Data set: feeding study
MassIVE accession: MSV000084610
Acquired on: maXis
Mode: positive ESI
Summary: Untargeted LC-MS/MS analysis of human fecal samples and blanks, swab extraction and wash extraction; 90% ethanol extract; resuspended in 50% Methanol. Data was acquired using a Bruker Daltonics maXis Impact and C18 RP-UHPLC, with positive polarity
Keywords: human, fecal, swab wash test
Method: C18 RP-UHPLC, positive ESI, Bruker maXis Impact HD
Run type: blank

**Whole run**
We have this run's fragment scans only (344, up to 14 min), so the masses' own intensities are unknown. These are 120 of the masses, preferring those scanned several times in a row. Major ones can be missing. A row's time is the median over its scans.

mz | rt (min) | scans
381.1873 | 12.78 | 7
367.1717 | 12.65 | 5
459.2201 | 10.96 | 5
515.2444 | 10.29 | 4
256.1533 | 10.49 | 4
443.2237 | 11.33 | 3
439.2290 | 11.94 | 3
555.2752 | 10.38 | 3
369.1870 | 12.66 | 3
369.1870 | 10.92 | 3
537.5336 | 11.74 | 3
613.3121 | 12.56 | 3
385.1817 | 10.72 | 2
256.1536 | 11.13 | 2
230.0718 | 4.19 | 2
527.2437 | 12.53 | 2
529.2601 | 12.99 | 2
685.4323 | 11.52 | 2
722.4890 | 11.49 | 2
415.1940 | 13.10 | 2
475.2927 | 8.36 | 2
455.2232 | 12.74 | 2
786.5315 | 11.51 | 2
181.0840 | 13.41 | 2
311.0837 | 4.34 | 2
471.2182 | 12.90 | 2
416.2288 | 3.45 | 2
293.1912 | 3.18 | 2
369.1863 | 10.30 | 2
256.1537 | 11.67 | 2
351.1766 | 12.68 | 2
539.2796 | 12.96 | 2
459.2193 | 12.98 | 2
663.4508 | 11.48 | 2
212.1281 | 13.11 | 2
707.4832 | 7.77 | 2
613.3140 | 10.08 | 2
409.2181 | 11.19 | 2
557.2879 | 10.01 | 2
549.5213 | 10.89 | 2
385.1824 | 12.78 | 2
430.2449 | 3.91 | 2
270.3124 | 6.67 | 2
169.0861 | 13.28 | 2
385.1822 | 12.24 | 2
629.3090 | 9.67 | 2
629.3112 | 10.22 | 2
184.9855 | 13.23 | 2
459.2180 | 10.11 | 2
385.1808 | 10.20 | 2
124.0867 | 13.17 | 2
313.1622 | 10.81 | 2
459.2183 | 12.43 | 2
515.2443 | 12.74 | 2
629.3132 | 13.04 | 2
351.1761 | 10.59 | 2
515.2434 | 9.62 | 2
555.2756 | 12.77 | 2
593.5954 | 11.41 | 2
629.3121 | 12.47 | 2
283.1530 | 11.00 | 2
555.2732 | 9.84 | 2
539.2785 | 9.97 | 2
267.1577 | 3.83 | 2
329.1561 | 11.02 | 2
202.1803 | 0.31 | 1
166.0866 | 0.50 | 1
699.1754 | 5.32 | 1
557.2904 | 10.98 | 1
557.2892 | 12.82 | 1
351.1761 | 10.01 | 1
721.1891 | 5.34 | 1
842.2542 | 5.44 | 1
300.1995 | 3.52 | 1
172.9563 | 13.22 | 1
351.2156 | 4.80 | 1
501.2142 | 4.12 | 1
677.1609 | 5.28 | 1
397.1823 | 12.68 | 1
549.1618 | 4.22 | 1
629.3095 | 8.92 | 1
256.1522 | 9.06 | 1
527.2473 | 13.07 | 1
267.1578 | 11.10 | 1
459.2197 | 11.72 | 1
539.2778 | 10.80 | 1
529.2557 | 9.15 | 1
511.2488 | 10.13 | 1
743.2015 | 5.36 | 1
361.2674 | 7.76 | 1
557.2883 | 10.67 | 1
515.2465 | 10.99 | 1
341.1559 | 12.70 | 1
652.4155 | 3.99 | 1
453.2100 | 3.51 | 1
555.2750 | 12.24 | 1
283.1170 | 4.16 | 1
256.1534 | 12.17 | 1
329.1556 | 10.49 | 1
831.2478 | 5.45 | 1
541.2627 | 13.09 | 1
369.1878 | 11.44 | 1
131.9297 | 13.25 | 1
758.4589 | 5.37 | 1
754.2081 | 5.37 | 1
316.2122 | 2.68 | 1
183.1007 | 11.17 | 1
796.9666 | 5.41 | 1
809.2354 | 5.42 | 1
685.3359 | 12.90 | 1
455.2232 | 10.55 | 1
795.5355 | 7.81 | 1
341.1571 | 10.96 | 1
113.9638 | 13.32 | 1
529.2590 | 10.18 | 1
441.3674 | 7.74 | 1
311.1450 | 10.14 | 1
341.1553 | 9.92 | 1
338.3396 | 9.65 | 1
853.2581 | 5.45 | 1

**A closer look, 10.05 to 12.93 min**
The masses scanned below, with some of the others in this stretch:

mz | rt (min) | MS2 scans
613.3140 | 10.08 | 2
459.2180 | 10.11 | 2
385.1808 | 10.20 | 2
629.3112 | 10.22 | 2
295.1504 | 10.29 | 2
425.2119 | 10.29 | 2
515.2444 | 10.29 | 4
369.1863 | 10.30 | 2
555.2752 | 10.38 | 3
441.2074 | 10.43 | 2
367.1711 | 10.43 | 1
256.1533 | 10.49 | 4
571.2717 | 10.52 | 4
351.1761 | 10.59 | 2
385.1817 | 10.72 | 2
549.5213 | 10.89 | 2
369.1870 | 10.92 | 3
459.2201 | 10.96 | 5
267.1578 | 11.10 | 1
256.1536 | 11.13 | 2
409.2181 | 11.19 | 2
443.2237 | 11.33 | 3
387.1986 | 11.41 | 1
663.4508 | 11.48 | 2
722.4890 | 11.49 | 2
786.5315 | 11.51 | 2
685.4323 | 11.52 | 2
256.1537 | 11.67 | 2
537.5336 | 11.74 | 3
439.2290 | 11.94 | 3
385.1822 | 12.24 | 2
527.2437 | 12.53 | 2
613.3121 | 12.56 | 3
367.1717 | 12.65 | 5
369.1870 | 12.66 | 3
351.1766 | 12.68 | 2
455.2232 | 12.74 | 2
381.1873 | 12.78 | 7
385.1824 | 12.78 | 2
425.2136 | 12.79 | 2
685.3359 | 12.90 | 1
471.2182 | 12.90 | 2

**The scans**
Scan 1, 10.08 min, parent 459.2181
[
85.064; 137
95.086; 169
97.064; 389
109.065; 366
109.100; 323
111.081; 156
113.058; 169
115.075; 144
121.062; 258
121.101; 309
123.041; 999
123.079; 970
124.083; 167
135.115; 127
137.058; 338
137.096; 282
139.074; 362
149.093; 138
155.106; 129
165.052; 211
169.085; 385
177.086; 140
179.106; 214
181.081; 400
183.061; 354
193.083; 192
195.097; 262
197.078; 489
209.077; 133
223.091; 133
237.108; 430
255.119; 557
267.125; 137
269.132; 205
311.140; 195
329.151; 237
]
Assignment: Best ion formula, uncertain: C20H36NaO10+. Another ion of the same compound would help confirm this.
Assigned peaks:
  85.064 = C5H9O+
  95.086 = C7H11+
  109.065 = C7H9O+
  111.081 = C7H11O+
  113.058 = C4H10NaO2+
  115.075 = C6H11O2+
  137.096 = C9H13O+
  149.093 = C8H14NaO+
  155.106 = C9H15O2+
  165.052 = C7H10NaO3+

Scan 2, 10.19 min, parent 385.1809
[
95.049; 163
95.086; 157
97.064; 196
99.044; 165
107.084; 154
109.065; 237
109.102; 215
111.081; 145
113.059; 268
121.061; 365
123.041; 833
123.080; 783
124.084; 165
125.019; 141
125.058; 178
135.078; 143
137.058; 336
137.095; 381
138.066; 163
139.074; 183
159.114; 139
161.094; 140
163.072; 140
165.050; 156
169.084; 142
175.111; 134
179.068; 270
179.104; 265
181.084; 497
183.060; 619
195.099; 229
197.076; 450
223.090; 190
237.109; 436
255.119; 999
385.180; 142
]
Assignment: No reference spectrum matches. Formula: undetermined. Small ions: 109.102 C8H13+.

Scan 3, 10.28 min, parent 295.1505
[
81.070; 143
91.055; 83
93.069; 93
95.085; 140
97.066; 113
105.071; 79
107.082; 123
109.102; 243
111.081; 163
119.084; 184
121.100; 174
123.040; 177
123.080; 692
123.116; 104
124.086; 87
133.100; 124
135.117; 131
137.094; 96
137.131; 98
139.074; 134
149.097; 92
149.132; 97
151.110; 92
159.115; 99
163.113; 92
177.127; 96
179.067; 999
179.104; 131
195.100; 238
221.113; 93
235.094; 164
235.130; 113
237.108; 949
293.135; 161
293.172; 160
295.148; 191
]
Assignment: Best ion formula, uncertain: C14H24NaO5+. May be an in-source fragment.
Assigned peaks:
  81.070 = C6H9+
  91.055 = C7H7+
  95.085 = C7H11+
  97.066 = C6H9O+ (loss of C8H15NaO4)
  105.071 = C8H9+
  109.102 = C8H13+ (loss of C6H11NaO5)
  111.081 = C7H11O+ (loss of C7H13NaO4)
  135.117 = C10H15+ (loss of C4H9NaO5)
  137.094 = C7H14NaO+ (loss of C7H10O4)
  149.097 = C10H13O+
  163.113 = C11H15O+
  177.127 = C12H17O+
  179.104 = C9H16NaO2+ (loss of C5H8O3)
  221.113 = C11H18NaO3+ (loss of C3H6O2)
  235.094 = C11H16NaO4+ (loss of C3H8O)

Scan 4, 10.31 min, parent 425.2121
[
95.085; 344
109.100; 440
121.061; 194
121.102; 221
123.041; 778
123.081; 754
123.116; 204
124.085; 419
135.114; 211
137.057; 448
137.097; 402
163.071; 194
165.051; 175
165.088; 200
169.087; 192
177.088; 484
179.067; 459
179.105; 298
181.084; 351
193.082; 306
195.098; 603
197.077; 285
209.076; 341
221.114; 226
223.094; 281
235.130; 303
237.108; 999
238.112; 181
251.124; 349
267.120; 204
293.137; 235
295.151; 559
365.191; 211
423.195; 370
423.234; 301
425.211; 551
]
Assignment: C20H34NaO8+; most likely C20H34O8 as [M+Na]+. No structure assigned. This scan alone may not settle the call.
Assigned peaks:
  95.085 = C7H11+
  137.097 = C9H13O+
  165.051 = C7H10NaO3+
  165.088 = C8H14NaO2+
  169.087 = C9H13O3+
  179.105 = C9H16NaO2+
  221.114 = C11H18NaO3+
  251.124 = C12H20NaO4+ (loss of C8H14O4)
  293.137 = C14H22NaO5+ (loss of C6H12O3)
  365.191 = C18H30NaO6+ (loss of C2H4O2)
  425.211 = C20H34NaO8+ precursor

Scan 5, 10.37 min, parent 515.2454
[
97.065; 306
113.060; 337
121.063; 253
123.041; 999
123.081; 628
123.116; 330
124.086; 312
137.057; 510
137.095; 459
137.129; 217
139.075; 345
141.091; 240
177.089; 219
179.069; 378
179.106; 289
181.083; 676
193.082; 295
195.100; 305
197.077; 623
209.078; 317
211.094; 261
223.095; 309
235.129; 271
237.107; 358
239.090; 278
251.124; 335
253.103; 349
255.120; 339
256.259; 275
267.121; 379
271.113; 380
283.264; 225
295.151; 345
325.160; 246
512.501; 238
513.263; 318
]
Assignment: Best ion formula, uncertain: C21H35N6O9+. This spectrum alone may not be enough to confirm it.
Assigned peaks:
  97.065 = C6H9O+
  113.060 = C6H9O2+
  123.116 = C9H15+
  137.095 = C9H13O+
  139.075 = C8H11O2+
  141.091 = C8H13O2+
  179.106 = C11H15O2+

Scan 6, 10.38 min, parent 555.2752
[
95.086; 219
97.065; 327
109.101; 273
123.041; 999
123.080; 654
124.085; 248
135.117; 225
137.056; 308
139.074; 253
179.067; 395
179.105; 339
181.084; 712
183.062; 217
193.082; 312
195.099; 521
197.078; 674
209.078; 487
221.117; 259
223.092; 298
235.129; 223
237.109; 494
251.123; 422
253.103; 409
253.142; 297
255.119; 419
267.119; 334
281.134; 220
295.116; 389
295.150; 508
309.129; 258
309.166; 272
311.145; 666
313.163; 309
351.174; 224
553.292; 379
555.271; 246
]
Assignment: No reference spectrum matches. Formula: undetermined. Small ions: 109.101 C8H13+, 95.086 C7H11+.

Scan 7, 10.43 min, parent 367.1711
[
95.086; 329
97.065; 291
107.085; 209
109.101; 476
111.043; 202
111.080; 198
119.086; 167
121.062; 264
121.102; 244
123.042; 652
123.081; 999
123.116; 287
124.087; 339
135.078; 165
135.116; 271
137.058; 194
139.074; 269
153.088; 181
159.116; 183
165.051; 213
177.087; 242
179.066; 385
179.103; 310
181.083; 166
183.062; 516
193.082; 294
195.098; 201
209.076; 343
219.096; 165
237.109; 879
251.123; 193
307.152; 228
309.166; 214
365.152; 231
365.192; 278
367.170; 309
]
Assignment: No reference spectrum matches. Formula: undetermined. Neutral losses: C2H4O2 to 307.152. Small ions: 119.086 C9H11+, 95.086 C7H11+.

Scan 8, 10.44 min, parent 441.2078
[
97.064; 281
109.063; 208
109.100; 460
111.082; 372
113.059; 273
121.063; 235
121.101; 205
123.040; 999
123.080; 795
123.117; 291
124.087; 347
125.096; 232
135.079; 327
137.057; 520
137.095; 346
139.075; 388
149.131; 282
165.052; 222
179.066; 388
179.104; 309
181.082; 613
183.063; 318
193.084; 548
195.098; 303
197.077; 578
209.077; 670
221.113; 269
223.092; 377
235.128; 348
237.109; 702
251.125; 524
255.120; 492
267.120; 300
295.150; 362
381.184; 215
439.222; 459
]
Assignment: C20H34NaO9+; most likely C20H34O9 as [M+Na]+. No structure assigned. This scan alone may not settle the call.
Assigned peaks:
  97.064 = C6H9O+
  111.082 = C7H11O+
  123.117 = C9H15+
  125.096 = C8H13O+
  137.095 = C9H13O+
  165.052 = C7H10NaO3+
  179.104 = C9H16NaO2+
  221.113 = C11H18NaO3+
  251.125 = C12H20NaO4+ (loss of C8H14O5)

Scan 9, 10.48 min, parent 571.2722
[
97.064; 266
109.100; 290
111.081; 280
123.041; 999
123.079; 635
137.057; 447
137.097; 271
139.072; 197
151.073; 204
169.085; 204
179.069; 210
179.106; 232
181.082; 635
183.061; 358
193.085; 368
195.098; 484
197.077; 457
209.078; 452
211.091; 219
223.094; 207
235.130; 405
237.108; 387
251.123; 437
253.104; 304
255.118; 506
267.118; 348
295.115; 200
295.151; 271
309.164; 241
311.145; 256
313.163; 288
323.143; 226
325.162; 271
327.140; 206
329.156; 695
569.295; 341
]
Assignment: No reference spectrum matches. Ranked ion formulas (unconfirmed): C26H44NaO12+ 0.12. Small ions: 137.097 C9H13O+.

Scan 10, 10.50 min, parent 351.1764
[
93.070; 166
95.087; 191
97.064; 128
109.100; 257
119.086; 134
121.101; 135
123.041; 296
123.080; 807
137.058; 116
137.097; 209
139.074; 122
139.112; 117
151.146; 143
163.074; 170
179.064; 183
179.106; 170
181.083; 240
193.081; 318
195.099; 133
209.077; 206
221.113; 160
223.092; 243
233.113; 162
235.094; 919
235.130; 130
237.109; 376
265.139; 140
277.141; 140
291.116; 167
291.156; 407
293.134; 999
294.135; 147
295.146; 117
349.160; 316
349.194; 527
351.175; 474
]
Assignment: C17H28NaO6+; most likely C17H28O6 as [M+Na]+. No structure assigned.
Assigned peaks:
  93.070 = C7H9+
  95.087 = C7H11+
  119.086 = C9H11+
  137.097 = C9H13O+
  139.112 = C9H15O+
  221.113 = C11H18NaO3+ (loss of C6H10O3)
  233.113 = C12H18NaO3+ (loss of C5H10O3)
  235.094 = C11H16NaO4+ (loss of C6H12O2)
  265.139 = C13H22NaO4+ (loss of C4H6O2)
  291.156 = C15H24NaO4+ (loss of C2H4O2)
  293.134 = C14H22NaO5+ (loss of C3H6O)
  351.175 = C17H28NaO6+ precursor

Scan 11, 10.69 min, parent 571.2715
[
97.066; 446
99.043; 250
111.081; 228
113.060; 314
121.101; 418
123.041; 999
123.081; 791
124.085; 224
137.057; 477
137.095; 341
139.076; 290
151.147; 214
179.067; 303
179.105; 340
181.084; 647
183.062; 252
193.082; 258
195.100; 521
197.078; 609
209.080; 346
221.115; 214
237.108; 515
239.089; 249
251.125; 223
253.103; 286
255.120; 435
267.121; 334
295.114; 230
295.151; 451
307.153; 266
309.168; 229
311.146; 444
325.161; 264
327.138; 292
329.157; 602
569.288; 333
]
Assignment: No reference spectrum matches. Ranked ion formulas (unconfirmed): C26H44NaO12+ 0.11. Small ions: 97.066 C6H9O+.

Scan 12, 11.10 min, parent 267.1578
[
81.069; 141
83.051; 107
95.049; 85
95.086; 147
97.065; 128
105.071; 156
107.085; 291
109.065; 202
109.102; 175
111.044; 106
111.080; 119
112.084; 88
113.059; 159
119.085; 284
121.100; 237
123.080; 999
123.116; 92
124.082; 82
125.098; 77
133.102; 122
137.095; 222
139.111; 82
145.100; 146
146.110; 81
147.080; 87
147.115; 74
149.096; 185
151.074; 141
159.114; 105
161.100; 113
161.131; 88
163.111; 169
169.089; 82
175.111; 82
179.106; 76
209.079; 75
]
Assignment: Composition C15H23O4+; not identified further.
Assigned peaks:
  81.069 = C6H9+ (loss of C9H14O4)
  95.049 = C6H7O+ (loss of C9H16O3)
  95.086 = C7H11+ (loss of C8H12O4)
  97.065 = C6H9O+ (loss of C9H14O3)
  105.071 = C8H9+ (loss of C7H14O4)
  107.085 = C8H11+ (loss of C7H12O4)
  109.065 = C7H9O+ (loss of C8H14O3)
  109.102 = C8H13+ (loss of C7H10O4)
  111.044 = C6H7O2+ (loss of C9H16O2)
  111.080 = C7H11O+ (loss of C8H12O3)
  113.059 = C6H9O2+ (loss of C9H14O2)
  119.085 = C9H11+ (loss of C6H12O4)
  123.116 = C9H15+ (loss of C6H8O4)
  133.102 = C10H13+ (loss of C5H10O4)
  137.095 = C9H13O+ (loss of C6H10O3)
  139.111 = C9H15O+ (loss of C6H8O3)
  145.100 = C11H13+ (loss of C4H10O4)
  147.080 = C10H11O+ (loss of C5H12O3)
  149.096 = C10H13O+ (loss of C5H10O3)
  151.074 = C9H11O2+ (loss of C6H12O2)
  163.111 = C11H15O+ (loss of C4H8O3)
  175.111 = C12H15O+ (loss of C3H8O3)
  179.106 = C11H15O2+ (loss of C4H8O2)

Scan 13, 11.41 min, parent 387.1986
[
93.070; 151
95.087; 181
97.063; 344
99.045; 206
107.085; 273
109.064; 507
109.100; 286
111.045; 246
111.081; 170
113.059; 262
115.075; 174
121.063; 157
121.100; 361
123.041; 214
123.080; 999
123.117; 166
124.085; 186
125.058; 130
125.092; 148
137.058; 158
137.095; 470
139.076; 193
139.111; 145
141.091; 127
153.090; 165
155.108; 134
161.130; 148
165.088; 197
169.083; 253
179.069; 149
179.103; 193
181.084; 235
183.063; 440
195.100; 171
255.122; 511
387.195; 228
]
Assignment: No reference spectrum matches. Formula: undetermined. Small ions: 155.108 C9H15O2+, 95.087 C7H11+.

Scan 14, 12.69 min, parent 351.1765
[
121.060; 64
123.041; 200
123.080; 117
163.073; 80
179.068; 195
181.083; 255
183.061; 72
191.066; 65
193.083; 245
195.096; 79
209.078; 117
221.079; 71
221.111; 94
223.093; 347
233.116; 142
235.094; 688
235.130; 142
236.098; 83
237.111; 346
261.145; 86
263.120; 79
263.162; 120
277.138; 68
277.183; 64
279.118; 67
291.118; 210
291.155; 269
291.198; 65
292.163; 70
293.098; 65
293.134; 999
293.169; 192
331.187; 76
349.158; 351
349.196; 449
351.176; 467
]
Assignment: C17H28NaO6+; most likely C17H28O6 as [M+Na]+. No structure assigned.
Assigned peaks:
  163.073 = C8H12NaO2+ (loss of C9H16O4)
  191.066 = C9H12NaO3+ (loss of C8H16O3)
  221.079 = C10H14NaO4+ (loss of C7H14O2)
  235.094 = C11H16NaO4+ (loss of C6H12O2)
  261.145 = C14H22NaO3+ (loss of C3H6O3)
  277.183 = C17H25O3+
  279.118 = C13H20NaO5+ (loss of C4H8O)
  291.118 = C14H20NaO5+ (loss of C3H8O)
  291.155 = C15H24NaO4+ (loss of C2H4O2)
  293.098 = C13H18NaO6+ (loss of C4H10)
  293.134 = C14H22NaO5+ (loss of C3H6O)
  351.176 = C17H28NaO6+ precursor

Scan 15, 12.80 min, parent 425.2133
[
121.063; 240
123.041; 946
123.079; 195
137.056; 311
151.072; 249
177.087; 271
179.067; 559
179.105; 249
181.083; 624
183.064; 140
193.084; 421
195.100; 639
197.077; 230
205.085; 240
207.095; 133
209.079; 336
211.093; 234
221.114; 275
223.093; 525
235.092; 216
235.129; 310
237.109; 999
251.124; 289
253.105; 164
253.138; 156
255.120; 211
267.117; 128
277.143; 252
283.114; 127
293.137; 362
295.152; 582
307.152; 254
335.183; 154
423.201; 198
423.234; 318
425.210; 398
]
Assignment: C20H34NaO8+; most likely C20H34O8 as [M+Na]+. No structure assigned.
Assigned peaks:
  151.072 = C7H12NaO2+
  211.093 = C9H16NaO4+
  221.114 = C11H18NaO3+
  235.092 = C11H16NaO4+ (loss of C9H18O4)
  251.124 = C12H20NaO4+ (loss of C8H14O4)
  277.143 = C14H22NaO4+ (loss of C6H12O4)
  283.114 = C12H20NaO6+ (loss of C8H14O2)
  293.137 = C14H22NaO5+ (loss of C6H12O3)
  425.210 = C20H34NaO8+ precursor

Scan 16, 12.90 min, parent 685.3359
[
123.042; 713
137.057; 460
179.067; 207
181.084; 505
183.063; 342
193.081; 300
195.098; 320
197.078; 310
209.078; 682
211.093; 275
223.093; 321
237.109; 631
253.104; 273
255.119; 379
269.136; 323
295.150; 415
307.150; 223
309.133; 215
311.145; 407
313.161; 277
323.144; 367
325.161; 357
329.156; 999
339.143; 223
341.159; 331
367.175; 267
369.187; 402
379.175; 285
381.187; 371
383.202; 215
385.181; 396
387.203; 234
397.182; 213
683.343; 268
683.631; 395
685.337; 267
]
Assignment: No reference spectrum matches. Ranked ion formulas (unconfirmed): C39H50NaO9+ 0.10.

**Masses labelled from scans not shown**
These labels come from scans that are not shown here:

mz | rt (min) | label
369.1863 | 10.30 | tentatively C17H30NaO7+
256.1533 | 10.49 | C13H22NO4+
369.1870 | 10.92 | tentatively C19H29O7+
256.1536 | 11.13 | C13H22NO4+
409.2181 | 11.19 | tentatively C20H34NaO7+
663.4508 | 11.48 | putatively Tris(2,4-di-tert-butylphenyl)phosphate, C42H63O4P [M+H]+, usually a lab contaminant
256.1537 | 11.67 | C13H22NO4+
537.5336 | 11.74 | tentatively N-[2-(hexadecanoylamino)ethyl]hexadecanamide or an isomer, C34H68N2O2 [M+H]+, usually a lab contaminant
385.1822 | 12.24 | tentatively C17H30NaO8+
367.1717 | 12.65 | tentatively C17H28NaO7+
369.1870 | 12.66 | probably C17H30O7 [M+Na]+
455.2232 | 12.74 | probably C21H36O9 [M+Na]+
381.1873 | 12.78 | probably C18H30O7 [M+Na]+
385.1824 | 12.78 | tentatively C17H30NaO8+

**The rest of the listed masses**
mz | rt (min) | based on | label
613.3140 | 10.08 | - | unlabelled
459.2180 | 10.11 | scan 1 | tentatively C20H36NaO10+
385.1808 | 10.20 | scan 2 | unlabelled
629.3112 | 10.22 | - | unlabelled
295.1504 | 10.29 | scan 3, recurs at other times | tentatively C14H24NaO5+ (perhaps background, or a peak's tail)
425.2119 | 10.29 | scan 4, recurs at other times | probably C20H34O8 [M+Na]+ (perhaps background, or a peak's tail)
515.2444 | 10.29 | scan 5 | tentatively C21H35N6O9+
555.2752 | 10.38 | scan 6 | unlabelled
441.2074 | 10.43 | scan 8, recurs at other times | probably C20H34O9 [M+Na]+ (perhaps background, or a peak's tail)
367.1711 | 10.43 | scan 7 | unlabelled
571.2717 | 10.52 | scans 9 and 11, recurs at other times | unlabelled (perhaps background, or a peak's tail)
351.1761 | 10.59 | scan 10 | probably C17H28O6 [M+Na]+
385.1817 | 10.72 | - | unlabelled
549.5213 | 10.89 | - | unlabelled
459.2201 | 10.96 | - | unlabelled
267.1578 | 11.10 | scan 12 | C15H23O4+
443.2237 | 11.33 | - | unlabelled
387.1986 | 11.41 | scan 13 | unlabelled
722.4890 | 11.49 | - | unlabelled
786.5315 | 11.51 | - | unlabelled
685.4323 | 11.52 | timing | probably [M+Na]+ of the molecule that gives 663.4508 (putatively Tris(2,4-di-tert-butylphenyl)phosphate), usually a lab contaminant
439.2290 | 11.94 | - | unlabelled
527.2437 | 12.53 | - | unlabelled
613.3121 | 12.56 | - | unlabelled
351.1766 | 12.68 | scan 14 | probably C17H28O6 [M+Na]+
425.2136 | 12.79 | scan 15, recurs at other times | probably C20H34O8 [M+Na]+ (perhaps background, or a peak's tail)
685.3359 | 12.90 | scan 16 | unlabelled
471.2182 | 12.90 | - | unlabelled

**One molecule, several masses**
- At 11.48 min, 2 masses probably come from one molecule, putatively Tris(2,4-di-tert-butylphenyl)phosphate (C42H63O4P), usually a lab contaminant: 663.4508 [M+H]+ and 685.4323 [M+Na]+.